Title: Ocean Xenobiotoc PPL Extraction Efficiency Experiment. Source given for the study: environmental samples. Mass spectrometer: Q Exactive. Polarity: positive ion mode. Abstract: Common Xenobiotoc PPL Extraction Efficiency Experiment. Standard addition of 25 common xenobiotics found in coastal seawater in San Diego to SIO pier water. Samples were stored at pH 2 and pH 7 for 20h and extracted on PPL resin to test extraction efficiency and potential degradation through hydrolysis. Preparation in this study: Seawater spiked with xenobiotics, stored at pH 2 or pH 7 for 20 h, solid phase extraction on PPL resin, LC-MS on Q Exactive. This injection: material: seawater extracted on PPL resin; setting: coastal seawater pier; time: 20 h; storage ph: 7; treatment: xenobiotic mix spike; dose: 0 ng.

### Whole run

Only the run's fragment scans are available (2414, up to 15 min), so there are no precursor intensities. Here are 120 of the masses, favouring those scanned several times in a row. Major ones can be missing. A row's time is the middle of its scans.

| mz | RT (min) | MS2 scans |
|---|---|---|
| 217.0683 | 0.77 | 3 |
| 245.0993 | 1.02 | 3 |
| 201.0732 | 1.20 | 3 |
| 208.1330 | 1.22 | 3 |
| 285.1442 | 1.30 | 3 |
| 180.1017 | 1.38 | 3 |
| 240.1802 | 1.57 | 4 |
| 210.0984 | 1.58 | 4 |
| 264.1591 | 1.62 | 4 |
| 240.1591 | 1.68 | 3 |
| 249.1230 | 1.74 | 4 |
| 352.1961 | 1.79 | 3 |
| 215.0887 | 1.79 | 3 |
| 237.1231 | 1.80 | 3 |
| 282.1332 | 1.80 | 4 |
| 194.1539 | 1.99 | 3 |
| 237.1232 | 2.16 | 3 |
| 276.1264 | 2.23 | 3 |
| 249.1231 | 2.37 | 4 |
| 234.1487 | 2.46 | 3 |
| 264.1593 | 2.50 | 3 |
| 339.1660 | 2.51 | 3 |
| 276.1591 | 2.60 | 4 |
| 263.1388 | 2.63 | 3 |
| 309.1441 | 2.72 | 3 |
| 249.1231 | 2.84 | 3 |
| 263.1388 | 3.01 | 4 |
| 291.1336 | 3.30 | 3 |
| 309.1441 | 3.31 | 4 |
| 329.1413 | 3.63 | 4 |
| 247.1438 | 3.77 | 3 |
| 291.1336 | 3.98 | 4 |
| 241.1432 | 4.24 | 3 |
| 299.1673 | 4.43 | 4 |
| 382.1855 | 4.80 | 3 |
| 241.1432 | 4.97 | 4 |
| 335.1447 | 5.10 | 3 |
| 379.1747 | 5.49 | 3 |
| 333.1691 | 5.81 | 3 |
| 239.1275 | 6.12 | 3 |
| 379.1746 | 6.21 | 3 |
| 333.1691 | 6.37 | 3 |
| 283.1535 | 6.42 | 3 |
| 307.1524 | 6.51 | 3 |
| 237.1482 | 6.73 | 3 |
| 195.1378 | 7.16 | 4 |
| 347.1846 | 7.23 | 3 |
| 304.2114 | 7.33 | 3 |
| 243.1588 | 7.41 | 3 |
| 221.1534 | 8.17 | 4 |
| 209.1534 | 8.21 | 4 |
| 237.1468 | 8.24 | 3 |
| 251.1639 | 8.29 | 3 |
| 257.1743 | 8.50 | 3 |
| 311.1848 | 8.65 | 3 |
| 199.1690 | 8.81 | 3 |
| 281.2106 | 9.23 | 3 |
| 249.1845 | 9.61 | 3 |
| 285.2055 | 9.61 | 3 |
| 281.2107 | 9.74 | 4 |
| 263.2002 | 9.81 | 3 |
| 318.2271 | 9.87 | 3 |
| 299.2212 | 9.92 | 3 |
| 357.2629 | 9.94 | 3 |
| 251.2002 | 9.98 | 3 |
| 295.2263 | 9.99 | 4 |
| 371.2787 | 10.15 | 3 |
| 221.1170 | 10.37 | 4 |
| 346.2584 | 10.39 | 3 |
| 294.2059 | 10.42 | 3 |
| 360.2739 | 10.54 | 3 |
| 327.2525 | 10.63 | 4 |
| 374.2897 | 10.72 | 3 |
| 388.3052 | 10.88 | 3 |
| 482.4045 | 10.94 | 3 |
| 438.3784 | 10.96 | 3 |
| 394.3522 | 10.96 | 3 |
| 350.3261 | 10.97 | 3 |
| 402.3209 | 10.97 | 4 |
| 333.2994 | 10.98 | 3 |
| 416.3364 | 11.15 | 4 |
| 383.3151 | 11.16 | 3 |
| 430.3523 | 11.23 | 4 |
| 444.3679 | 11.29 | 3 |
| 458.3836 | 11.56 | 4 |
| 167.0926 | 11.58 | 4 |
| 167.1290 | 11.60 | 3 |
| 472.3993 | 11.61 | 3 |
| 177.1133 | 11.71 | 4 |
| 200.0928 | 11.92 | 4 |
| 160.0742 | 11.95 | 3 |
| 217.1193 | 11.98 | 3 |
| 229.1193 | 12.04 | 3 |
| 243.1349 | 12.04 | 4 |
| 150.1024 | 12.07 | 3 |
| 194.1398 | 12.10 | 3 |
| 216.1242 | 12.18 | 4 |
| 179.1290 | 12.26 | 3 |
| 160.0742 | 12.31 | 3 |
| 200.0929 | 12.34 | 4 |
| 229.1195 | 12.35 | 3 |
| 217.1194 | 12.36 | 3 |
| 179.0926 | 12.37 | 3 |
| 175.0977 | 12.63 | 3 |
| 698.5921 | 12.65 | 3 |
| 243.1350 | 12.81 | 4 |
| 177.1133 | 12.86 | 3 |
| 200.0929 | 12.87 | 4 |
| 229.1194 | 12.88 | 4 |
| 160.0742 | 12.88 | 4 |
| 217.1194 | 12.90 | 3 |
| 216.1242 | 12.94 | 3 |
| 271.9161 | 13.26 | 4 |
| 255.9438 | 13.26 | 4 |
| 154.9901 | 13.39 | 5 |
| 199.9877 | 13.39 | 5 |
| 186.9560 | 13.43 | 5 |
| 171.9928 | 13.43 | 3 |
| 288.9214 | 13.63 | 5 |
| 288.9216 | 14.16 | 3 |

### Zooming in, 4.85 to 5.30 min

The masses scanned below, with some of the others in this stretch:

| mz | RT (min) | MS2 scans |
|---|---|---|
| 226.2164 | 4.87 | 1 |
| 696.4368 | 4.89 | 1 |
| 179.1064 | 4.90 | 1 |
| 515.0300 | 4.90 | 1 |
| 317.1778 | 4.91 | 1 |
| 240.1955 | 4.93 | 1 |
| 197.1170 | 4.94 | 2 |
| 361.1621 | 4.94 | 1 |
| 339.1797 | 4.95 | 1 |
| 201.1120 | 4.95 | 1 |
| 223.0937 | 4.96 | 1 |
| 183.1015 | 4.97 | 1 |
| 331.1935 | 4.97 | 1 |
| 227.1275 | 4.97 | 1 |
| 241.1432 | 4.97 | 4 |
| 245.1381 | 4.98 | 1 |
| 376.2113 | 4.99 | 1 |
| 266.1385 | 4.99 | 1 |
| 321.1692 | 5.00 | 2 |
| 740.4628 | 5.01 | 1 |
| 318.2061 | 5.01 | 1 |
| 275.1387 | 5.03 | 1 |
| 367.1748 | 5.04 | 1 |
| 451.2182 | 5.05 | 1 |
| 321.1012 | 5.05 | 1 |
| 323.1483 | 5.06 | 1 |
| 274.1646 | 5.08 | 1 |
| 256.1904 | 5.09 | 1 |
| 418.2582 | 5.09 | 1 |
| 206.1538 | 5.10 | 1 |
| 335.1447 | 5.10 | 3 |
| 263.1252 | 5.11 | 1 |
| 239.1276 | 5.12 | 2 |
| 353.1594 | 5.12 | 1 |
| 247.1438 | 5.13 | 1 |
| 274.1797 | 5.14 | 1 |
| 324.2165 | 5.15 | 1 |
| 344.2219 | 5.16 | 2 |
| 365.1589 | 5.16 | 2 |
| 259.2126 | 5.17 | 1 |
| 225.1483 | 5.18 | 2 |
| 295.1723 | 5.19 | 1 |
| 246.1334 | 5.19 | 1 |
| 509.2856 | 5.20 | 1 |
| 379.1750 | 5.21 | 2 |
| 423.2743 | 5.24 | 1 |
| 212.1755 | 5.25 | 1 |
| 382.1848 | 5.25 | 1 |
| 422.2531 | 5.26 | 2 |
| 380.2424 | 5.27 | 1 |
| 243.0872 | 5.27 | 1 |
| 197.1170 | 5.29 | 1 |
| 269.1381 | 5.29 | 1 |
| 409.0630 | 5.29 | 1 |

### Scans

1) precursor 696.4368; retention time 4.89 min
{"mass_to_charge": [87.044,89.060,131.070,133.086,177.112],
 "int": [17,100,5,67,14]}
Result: [M+NH4]+ of C30H62O16, probably HO-PEG15-OH, OCCOCCOCCOCCOCCOCCOCCOCCOCCOCCOCCOCCOCCOCCOCCO. Estimated probability 0.89. Likely class: Organooxygen compounds.
Ranked candidates for C30H62O16 [M+NH4]+: HO-PEG15-OH, OCCOCCOCCOCCOCCOCCOCCOCCOCCOCCOCCOCCOCCOCCOCCO 0.89 | something else 0.11
Assigned peaks: 177.112: C8H17O4+ | 131.070: C6H11O3+ | 89.060: C4H9O2+ | 87.044: C4H7O2+

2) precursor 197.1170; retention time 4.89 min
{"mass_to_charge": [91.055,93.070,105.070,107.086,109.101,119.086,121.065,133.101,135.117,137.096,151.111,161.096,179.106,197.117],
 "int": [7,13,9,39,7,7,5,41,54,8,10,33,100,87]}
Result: [M+H]+ of C11H16O3, probably Loliolide, CC1(C)CC(O)CC2(C)OC(=O)C=C12. Estimated probability 0.85. Likely class: Benzofurans.
Ranked candidates for C11H16O3 [M+H]+: Loliolide, CC1(C)CC(O)CC2(C)OC(=O)C=C12 0.85 | something else 0.15
Assigned peaks: 197.117: precursor | 179.106: C11H15O2+ (H2O lost) | 161.096: C11H13O+ (2 H2O lost) | 151.111: C10H15O+ (CH2O2 lost) | 137.096: C9H13O+ (C2H4O2 lost) | 135.117: C10H15+ (CH2O3 lost) | 121.065: C8H9O+ (C3H8O2 lost) | 119.086: C9H11+ (C2H6O3 lost) | 109.101: C8H13+ (C3H4O3 lost) | 107.086: C8H11+ (C3H6O3 lost) | 105.070: C8H9+ (C3H8O3 lost) | 93.070: C7H9+ (C4H8O3 lost) | 91.055: C7H7+ (C4H10O3 lost)

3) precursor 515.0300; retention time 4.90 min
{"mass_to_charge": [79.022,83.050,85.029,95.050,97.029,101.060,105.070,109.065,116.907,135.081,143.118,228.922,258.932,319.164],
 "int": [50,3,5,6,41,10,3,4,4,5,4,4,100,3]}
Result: Low-mass fragments fit 101.060 C5H9O2+, 97.029 C5H5O2+, 95.050 C6H7O+, 85.029 C4H5O2+.

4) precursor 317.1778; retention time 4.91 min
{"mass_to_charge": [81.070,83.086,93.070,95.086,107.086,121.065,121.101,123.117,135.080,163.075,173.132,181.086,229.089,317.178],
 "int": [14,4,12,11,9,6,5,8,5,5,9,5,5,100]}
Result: Low-mass fragments fit 173.132 C13H17+, 123.117 C9H15+, 107.086 C8H11+, 95.086 C7H11+, 93.070 C7H9+, 83.086 C6H11+, 81.070 C6H9+. Formula candidates: C16H29O4S+, score 0.46; C19H26ClN2+, score 0.10.

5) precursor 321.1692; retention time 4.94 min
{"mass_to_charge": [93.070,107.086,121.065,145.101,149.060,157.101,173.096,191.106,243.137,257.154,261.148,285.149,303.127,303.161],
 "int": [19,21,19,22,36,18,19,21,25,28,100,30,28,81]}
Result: Precursor loses H2O to 303.161, 2 H2O to 285.149, C2H4O2 to 261.148, CH2O2 + H2O to 257.154. Low-mass fragments fit 145.101 C11H13+, 121.065 C8H9O+, 107.086 C8H11+, 93.070 C7H9+.

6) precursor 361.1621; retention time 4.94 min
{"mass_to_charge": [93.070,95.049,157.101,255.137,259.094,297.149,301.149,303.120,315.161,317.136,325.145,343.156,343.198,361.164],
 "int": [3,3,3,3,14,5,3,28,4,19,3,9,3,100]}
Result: Composition C18H26NaO6+; not identified further. This ion alone may not settle the call.

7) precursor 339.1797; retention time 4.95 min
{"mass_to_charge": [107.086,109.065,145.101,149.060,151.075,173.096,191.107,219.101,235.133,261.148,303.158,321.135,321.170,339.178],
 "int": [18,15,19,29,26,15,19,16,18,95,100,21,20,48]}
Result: Ion C18H27O6+, likely [M+H]+ of C18H26O6; structure open. Estimated probability 0.77.
Assigned peaks: 339.178: precursor | 321.170: C18H25O5+ (H2O lost) | 261.148: C16H21O3+ (C2H6O3 lost) | 235.133: C14H19O3+ (C4H8O3 lost) | 191.107: C12H15O2+ (C6H12O4 lost) | 173.096: C12H13O+ (C6H14O5 lost) | 151.075: C9H11O2+ (C9H16O4 lost) | 149.060: C9H9O2+ (C9H18O4 lost) | 145.101: C11H13+ (C7H14O6 lost) | 109.065: C7H9O+ | 107.086: C8H11+

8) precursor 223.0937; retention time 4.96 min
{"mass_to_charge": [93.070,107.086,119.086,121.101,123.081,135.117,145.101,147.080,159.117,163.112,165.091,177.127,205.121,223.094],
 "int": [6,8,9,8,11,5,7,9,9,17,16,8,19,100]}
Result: Ion C10H16NaO4+, likely [M+Na]+ of C10H16O4; structure open. Estimated probability 0.82.
Assigned peaks: 223.094: precursor | 165.091: C10H13O2+ | 147.080: C10H11O+ | 119.086: C9H11+ | 107.086: C8H11+ (C2H5NaO4 lost) | 93.070: C7H9+ (C3H7NaO4 lost)

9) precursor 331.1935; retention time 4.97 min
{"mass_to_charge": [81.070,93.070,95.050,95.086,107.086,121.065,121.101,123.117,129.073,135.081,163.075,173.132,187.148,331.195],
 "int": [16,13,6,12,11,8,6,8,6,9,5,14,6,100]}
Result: Low-mass fragments fit 173.132 C13H17+, 123.117 C9H15+, 121.065 C8H9O+, 107.086 C8H11+, 95.086 C7H11+, 95.050 C6H7O+, 93.070 C7H9+, 81.070 C6H9+.

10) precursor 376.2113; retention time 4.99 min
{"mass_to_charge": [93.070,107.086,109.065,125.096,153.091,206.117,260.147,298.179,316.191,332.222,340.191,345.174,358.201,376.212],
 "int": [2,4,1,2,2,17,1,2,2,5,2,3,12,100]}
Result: Composition C21H30NO5+; not identified further. Estimated probability 1.00.
Assigned peaks: 376.212: precursor | 358.201: C21H28NO4+ (H2O lost) | 340.191: C21H26NO3+ (2 H2O lost) | 332.222: C20H30NO3+ (CO2 lost) | 316.191: C19H26NO3+ (C2H4O2 lost) | 206.117: C12H16NO2+ (C9H14O3 lost) | 153.091: C9H13O2+ | 125.096: C8H13O+ | 109.065: C7H9O+ | 107.086: C8H11+ | 93.070: C7H9+

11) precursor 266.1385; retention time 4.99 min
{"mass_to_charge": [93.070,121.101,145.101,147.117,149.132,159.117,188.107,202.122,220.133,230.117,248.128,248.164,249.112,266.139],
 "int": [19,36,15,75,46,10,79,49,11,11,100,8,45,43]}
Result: Composition C14H20NO4+; not identified further. Estimated probability 0.99.
Assigned peaks: 266.139: precursor | 248.128: C14H18NO3+ (H2O lost) | 230.117: C14H16NO2+ (2 H2O lost) | 220.133: C13H18NO2+ (CH2O2 lost) | 202.122: C13H16NO+ (CH2O2 + H2O lost) | 188.107: C12H14NO+ (C2H6O3 lost) | 159.117: C12H15+ (C2H5NO4 lost) | 149.132: C11H17+ (C3H3NO4 lost) | 147.117: C11H15+ (C3H5NO4 lost) | 145.101: C11H13+ (C3H7NO4 lost) | 93.070: C7H9+ (C7H11NO4 lost)

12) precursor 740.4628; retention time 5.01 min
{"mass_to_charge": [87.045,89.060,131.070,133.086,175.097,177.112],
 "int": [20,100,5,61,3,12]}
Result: [M+NH4]+ of C32H66O17, probably HO-PEG16-OH, OCCOCCOCCOCCOCCOCCOCCOCCOCCOCCOCCOCCOCCOCCOCCOCCO. Estimated probability 0.83.
Ranked candidates for C32H66O17 [M+NH4]+: HO-PEG16-OH, OCCOCCOCCOCCOCCOCCOCCOCCOCCOCCOCCOCCOCCOCCOCCOCCO 0.83 | something else 0.17
Assigned peaks: 177.112: C8H17O4+ | 131.070: C6H11O3+ | 89.060: C4H9O2+ | 87.045: C4H7O2+

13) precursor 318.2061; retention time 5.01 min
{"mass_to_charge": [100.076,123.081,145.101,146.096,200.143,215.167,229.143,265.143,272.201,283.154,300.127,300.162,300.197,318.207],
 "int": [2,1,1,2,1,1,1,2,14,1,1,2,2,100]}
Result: Composition C19H28NO3+; not identified further. Estimated probability 0.99.
Assigned peaks: 318.207: precursor | 300.197: C19H26NO2+ (H2O lost) | 272.201: C18H26NO+ (CH2O2 lost) | 200.143: C14H18N+ (C5H10O3 lost) | 146.096: C10H12N+ (C9H16O3 lost) | 145.101: C11H13+ (C8H15NO3 lost) | 100.076: C5H10NO+

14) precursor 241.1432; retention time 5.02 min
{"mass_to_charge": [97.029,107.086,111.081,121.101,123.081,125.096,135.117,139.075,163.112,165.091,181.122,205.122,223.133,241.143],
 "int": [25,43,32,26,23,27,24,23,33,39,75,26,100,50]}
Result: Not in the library, but it fragments like 2-((1S)-1-Hydroxypentyl)-4-methoxy-2,3-dihydropyran-6-one (CCCCC(O)C1CC(OC)=CC(=O)O1) offset by +26.0157 = +C2H2. Ion C13H21O4+, neutral C13H20O4. Treat the relationship as a lead only.
Assigned peaks: 241.143: precursor | 223.133: C13H19O3+ (H2O lost) | 205.122: C13H17O2+ (2 H2O lost) | 181.122: C11H17O2+ (C2H4O2 lost) | 165.091: C10H13O2+ (C3H8O2 lost) | 163.112: C11H15O+ (C2H6O3 lost) | 139.075: C8H11O2+ (C5H10O2 lost) | 135.117: C10H15+ (C3H6O4 lost) | 125.096: C8H13O+ (C5H8O3 lost) | 111.081: C7H11O+ (C6H10O3 lost) | 107.086: C8H11+ (C5H10O4 lost)

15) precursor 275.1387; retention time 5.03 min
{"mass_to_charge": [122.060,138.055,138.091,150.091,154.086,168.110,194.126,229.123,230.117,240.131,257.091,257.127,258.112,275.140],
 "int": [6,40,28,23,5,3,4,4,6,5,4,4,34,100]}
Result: Ion C15H19N2O3+, likely [M+H]+ of C15H18N2O3; structure open. Estimated probability 0.94.
Assigned peaks: 275.140: precursor | 258.112: C15H16NO3+ (NH3 lost) | 230.117: C14H16NO2+ (CH3NO lost) | 154.086: C8H12NO2+ (C7H7NO lost) | 150.091: C9H12NO+ (C6H7NO2 lost) | 138.091: C8H12NO+ (C7H7NO2 lost) | 138.055: C7H8NO2+ (C8H11NO lost) | 122.060: C7H8NO+ (C8H11NO2 lost)

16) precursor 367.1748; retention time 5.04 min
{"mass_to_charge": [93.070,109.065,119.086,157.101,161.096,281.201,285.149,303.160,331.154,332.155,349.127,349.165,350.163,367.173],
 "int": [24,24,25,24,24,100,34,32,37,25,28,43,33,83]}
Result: Precursor loses H2O to 349.165, 2 H2O to 331.154, CH2O2 + H2O to 303.160. Low-mass fragments fit 161.096 C11H13O+, 157.101 C12H13+, 119.086 C9H11+, 109.065 C7H9O+, 93.070 C7H9+.

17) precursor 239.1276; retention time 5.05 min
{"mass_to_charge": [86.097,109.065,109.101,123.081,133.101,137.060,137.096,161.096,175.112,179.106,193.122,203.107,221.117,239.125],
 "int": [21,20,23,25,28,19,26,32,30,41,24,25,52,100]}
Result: Precursor loses H2O to 221.117, 2 H2O to 203.107, C2H4O2 to 179.106, CH2O2 + H2O to 175.112. Low-mass fragments fit 161.096 C11H13O+, 137.096 C9H13O+, 109.101 C8H13+, 109.065 C7H9O+, 86.097 C5H12N+.

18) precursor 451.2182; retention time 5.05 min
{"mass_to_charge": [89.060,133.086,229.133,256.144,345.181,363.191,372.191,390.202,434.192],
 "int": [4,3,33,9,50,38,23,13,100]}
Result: Best ion formula, uncertain: C21H31N4O7+. Estimated probability 0.55.
Assigned peaks: 434.192: C21H28N3O7+ (NH3 lost) | 363.191: C19H27N2O5+ (C2H4N2O2 lost) | 256.144: C15H18N3O+ (C6H13NO6 lost) | 229.133: C14H17N2O+ | 89.060: C4H9O2+

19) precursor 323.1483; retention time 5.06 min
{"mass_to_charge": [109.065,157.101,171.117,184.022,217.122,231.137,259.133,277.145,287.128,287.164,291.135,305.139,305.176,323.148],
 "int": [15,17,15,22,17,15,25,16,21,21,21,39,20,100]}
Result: Ion C17H23O6+, likely [M+H]+ of C17H22O6; structure open. Estimated probability 0.84.
Assigned peaks: 323.148: precursor | 305.139: C17H21O5+ (H2O lost) | 287.128: C17H19O4+ (2 H2O lost) | 277.145: C16H21O4+ (CH2O2 lost) | 259.133: C16H19O3+ (CH2O2 + H2O lost) | 217.122: C14H17O2+ (C3H6O4 lost) | 171.117: C13H15+ (C4H8O6 lost) | 157.101: C12H13+ (C5H10O6 lost) | 109.065: C7H9O+

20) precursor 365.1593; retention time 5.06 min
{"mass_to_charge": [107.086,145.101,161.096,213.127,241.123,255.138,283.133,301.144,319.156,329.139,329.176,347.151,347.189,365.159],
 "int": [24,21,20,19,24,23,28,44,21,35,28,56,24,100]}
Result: Ion C19H25O7+, likely [M+H]+ of C19H24O7; structure open. Estimated probability 0.86.
Assigned peaks: 365.159: precursor | 347.151: C19H23O6+ (H2O lost) | 329.139: C19H21O5+ (2 H2O lost) | 319.156: C18H23O5+ (CH2O2 lost) | 301.144: C18H21O4+ (CH2O2 + H2O lost) | 283.133: C18H19O3+ | 255.138: C17H19O2+ (C2H6O5 lost) | 241.123: C16H17O2+ (C3H8O5 lost) | 213.127: C15H17O+ (C4H8O6 lost) | 161.096: C11H13O+ | 145.101: C11H13+ | 107.086: C8H11+

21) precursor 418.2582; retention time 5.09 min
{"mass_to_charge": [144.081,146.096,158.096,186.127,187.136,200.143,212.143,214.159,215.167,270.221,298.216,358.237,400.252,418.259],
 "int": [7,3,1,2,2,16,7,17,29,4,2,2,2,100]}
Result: Ion C24H36NO5+, likely [M+H]+ of C24H35NO5; structure open. Estimated probability 0.78.
Assigned peaks: 418.259: precursor | 270.221: C19H28N+ (C5H8O5 lost) | 215.167: C15H21N+• | 214.159: C15H20N+ | 212.143: C15H18N+ | 200.143: C14H18N+ | 186.127: C13H16N+ | 158.096: C11H12N+ | 146.096: C10H12N+ | 144.081: C10H10N+

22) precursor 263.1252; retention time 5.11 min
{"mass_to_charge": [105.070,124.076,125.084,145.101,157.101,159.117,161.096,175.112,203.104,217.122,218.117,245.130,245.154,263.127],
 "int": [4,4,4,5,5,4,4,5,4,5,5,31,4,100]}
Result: Composition C13H20NaO4+; not identified further. This ion alone may not settle the call.

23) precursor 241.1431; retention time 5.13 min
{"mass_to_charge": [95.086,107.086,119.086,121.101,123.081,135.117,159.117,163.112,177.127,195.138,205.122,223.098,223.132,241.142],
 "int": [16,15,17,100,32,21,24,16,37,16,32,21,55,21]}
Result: Ion C13H21O4+, likely [M+H]+ of C13H20O4; structure open. Estimated probability 0.97.
Assigned peaks: 241.142: precursor | 223.132: C13H19O3+ (H2O lost) | 205.122: C13H17O2+ (2 H2O lost) | 195.138: C12H19O2+ (CH2O2 lost) | 177.127: C12H17O+ (CH2O2 + H2O lost) | 163.112: C11H15O+ (C2H6O3 lost) | 159.117: C12H15+ | 135.117: C10H15+ (C3H6O4 lost) | 119.086: C9H11+ (C4H10O4 lost) | 107.086: C8H11+ (C5H10O4 lost) | 95.086: C7H11+ (C6H10O4 lost)

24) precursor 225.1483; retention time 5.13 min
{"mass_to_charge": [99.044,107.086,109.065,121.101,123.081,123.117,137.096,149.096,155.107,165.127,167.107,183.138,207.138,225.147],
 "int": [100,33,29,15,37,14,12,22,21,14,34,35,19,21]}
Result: Composition C13H21O3+; not identified further. Estimated probability 1.00.
Assigned peaks: 225.147: precursor | 207.138: C13H19O2+ (H2O lost) | 183.138: C11H19O2+ (C2H2O lost) | 167.107: C10H15O2+ (C3H6O lost) | 165.127: C11H17O+ (C2H4O2 lost) | 155.107: C9H15O2+ (C4H6O lost) | 149.096: C10H13O+ (C3H8O2 lost) | 137.096: C9H13O+ (C4H8O2 lost) | 123.117: C9H15+ (C4H6O3 lost) | 109.065: C7H9O+ (C6H12O2 lost) | 107.086: C8H11+ (C5H10O3 lost) | 99.044: C5H7O2+ (C8H14O lost)

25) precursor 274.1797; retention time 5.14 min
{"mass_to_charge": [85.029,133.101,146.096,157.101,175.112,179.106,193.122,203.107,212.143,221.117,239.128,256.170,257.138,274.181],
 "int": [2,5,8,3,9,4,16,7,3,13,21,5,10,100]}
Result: Precursor loses H2O to 256.170. Low-mass fragments fit 157.101 C12H13+, 146.096 C10H12N+, 85.029 C4H5O2+.

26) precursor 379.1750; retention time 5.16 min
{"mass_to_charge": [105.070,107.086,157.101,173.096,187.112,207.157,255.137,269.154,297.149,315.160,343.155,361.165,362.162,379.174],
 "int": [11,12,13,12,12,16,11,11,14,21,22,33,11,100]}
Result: Ion C20H27O7+, likely [M+H]+ of C20H26O7; structure open. Estimated probability 0.94.
Assigned peaks: 379.174: precursor | 361.165: C20H25O6+ (H2O lost) | 343.155: C20H23O5+ (2 H2O lost) | 315.160: C19H23O4+ (CH2O2 + H2O lost) | 297.149: C19H21O3+ | 269.154: C18H21O2+ (C2H6O5 lost) | 187.112: C13H15O+ (C7H12O6 lost) | 173.096: C12H13O+ | 157.101: C12H13+ | 107.086: C8H11+ | 105.070: C8H9+

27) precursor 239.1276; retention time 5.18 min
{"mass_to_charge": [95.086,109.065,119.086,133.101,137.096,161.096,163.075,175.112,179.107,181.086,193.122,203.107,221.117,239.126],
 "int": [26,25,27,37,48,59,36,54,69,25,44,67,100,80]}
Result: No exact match. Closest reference: artemisinin, CC1CCC2C(C)C(=O)OC3OC4(C)CCC1C32OO4 ([M+H-H2O]+ 265.1434), shifted by -26.0157 (-C2H2). Ion formula C13H19O4+. The link is tentative.
Assigned peaks: 239.126: precursor | 221.117: C13H17O3+ (H2O lost) | 203.107: C13H15O2+ (2 H2O lost) | 193.122: C12H17O2+ (CH2O2 lost) | 181.086: C10H13O3+ (C3H6O lost) | 179.107: C11H15O2+ (C2H4O2 lost) | 175.112: C12H15O+ (CH2O2 + H2O lost) | 163.075: C10H11O2+ (C3H8O2 lost) | 161.096: C11H13O+ (C2H6O3 lost) | 137.096: C9H13O+ (C4H6O3 lost) | 119.086: C9H11+ (C4H8O4 lost) | 109.065: C7H9O+ (C6H10O3 lost) | 95.086: C7H11+ (C6H8O4 lost)

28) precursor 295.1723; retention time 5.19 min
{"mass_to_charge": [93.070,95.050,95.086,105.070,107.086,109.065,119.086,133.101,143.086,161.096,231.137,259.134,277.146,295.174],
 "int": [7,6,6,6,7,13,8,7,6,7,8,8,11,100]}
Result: Low-mass fragments fit 161.096 C11H13O+, 119.086 C9H11+, 109.065 C7H9O+, 107.086 C8H11+, 105.070 C8H9+, 95.086 C7H11+, 95.050 C6H7O+, 93.070 C7H9+.

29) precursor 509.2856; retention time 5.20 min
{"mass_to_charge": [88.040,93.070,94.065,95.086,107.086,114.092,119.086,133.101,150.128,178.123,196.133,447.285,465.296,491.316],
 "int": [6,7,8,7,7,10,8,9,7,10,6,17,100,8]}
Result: Best ion formula, uncertain: C26H41N2O8+. Estimated probability 0.65.
Assigned peaks: 465.296: C25H41N2O6+ (CO2 lost) | 447.285: C25H39N2O5+ (CH2O3 lost) | 196.133: C11H18NO2+ | 178.123: C11H16NO+ | 150.128: C10H16N+ | 119.086: C9H11+ | 114.092: C6H12NO+ | 107.086: C8H11+ | 95.086: C7H11+ | 94.065: C6H8N+ | 93.070: C7H9+ | 88.040: C3H6NO2+

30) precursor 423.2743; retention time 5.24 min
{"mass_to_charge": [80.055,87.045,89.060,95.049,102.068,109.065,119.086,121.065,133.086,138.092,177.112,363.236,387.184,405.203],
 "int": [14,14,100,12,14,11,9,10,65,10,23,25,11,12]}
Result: Low-mass fragments fit 138.092 C8H12NO+, 121.065 C8H9O+, 119.086 C9H11+, 109.065 C7H9O+, 95.049 C6H7O+, 89.060 C4H9O2+, 87.045 C4H7O2+. Formula candidates: C24H39O6+, score 0.40.

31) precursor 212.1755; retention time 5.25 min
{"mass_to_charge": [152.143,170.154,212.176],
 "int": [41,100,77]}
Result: Ion C11H22N3O+, likely [M+H]+ of C11H21N3O; structure open. Estimated probability 0.82.
Assigned peaks: 212.176: precursor | 170.154: C10H20NO+ (CH2N2 lost) | 152.143: C10H18N+ (CH4N2O lost)

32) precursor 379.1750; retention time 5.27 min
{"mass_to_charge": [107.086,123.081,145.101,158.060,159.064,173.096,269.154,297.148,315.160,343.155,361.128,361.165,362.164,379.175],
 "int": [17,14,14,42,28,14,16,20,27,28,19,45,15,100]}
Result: Ion C20H27O7+, likely [M+H]+ of C20H26O7; structure open. Estimated probability 0.96.
Assigned peaks: 379.175: precursor | 361.165: C20H25O6+ (H2O lost) | 343.155: C20H23O5+ (2 H2O lost) | 315.160: C19H23O4+ (CH2O2 + H2O lost) | 297.148: C19H21O3+ | 269.154: C18H21O2+ (C2H6O5 lost) | 173.096: C12H13O+ | 145.101: C11H13+ | 107.086: C8H11+

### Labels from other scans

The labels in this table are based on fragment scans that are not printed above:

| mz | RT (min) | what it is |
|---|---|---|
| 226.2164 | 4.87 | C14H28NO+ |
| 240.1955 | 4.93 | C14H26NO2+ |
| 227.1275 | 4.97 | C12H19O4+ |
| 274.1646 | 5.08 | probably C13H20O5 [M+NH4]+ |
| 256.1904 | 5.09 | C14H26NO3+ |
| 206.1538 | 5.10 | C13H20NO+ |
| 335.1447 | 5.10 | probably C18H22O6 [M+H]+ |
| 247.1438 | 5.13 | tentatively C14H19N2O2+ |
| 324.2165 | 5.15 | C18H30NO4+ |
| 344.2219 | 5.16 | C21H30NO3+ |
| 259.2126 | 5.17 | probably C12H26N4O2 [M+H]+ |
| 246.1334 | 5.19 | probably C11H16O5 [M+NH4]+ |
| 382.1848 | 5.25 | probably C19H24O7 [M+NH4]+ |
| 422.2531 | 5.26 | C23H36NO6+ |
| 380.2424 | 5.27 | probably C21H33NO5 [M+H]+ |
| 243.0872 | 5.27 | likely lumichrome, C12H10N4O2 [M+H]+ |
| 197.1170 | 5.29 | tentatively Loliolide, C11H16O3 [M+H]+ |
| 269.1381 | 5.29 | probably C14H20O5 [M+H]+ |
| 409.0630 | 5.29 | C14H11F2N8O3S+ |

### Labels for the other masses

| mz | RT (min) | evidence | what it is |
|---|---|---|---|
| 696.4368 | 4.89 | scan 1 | likely HO-PEG15-OH, C30H62O16 [M+NH4]+, usually a lab contaminant |
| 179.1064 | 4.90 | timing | probably [M+H-H2O]+ of the molecule that gives 197.1170 (likely Loliolide) |
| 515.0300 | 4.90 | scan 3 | no label |
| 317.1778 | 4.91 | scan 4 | no label |
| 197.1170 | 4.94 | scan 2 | likely Loliolide, C11H16O3 [M+H]+ |
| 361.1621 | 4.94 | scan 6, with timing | probably [M+Na]+ of the molecule that gives 339.1797 (C18H26O6) |
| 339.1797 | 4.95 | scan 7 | probably C18H26O6 [M+H]+ |
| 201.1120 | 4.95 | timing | probably [M+H]+ of the molecule that gives 223.0937 (C10H16O4) |
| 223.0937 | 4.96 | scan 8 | probably C10H16O4 [M+Na]+ |
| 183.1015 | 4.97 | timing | probably [M+H-H2O]+ of the molecule that gives 223.0937 (C10H16O4) |
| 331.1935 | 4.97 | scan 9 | no label |
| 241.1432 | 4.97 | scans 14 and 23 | probably C13H20O4 [M+H]+ |
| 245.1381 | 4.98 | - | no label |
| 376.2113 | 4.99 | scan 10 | C21H30NO5+ |
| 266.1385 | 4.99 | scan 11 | C14H20NO4+ |
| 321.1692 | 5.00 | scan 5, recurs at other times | no label (perhaps background, or a peak's tail) |
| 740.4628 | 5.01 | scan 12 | likely HO-PEG16-OH, C32H66O17 [M+NH4]+, usually a lab contaminant |
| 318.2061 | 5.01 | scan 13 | C19H28NO3+ |
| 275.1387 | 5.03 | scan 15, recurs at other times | probably C15H18N2O3 [M+H]+ (perhaps background, or a peak's tail) |
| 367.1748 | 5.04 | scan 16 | no label |
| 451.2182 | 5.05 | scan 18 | tentatively C21H31N4O7+ |
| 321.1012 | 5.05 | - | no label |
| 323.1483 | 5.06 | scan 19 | probably C17H22O6 [M+H]+ |
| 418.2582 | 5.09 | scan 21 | probably C24H35NO5 [M+H]+ |
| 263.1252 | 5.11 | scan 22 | probably C13H20NaO4+ |
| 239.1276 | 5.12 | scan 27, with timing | probably [M+H-H2O]+ of the molecule that gives 274.1646 (C13H20O5) |
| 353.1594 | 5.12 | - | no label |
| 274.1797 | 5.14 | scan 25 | no label |
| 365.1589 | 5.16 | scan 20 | probably C19H24O7 [M+H]+ |
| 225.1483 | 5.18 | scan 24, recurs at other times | C13H21O3+ (perhaps background, or a peak's tail) |
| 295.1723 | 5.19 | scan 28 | no label |
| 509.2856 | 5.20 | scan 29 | tentatively C26H41N2O8+ |
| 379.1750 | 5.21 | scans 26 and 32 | probably C20H26O7 [M+H]+ |
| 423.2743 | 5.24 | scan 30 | no label |
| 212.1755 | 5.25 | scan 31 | probably C11H21N3O [M+H]+ |

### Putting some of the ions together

- At 4.94 min, 2 masses probably come from one molecule, likely Loliolide (C11H16O3): 197.1170 [M+H]+ and 179.1064 [M+H-H2O]+.
- At 4.95 min, 2 masses probably come from one molecule, C18H26O6: 339.1797 [M+H]+ and 361.1621 [M+Na]+.
- At 4.96 min, 3 masses probably come from one molecule, C10H16O4: 223.0937 [M+Na]+, 201.1120 [M+H]+ and 183.1015 [M+H-H2O]+.
- At 5.08 min, 2 masses probably come from one molecule, C13H20O5: 274.1646 [M+NH4]+ and 239.1276 [M+H-H2O]+.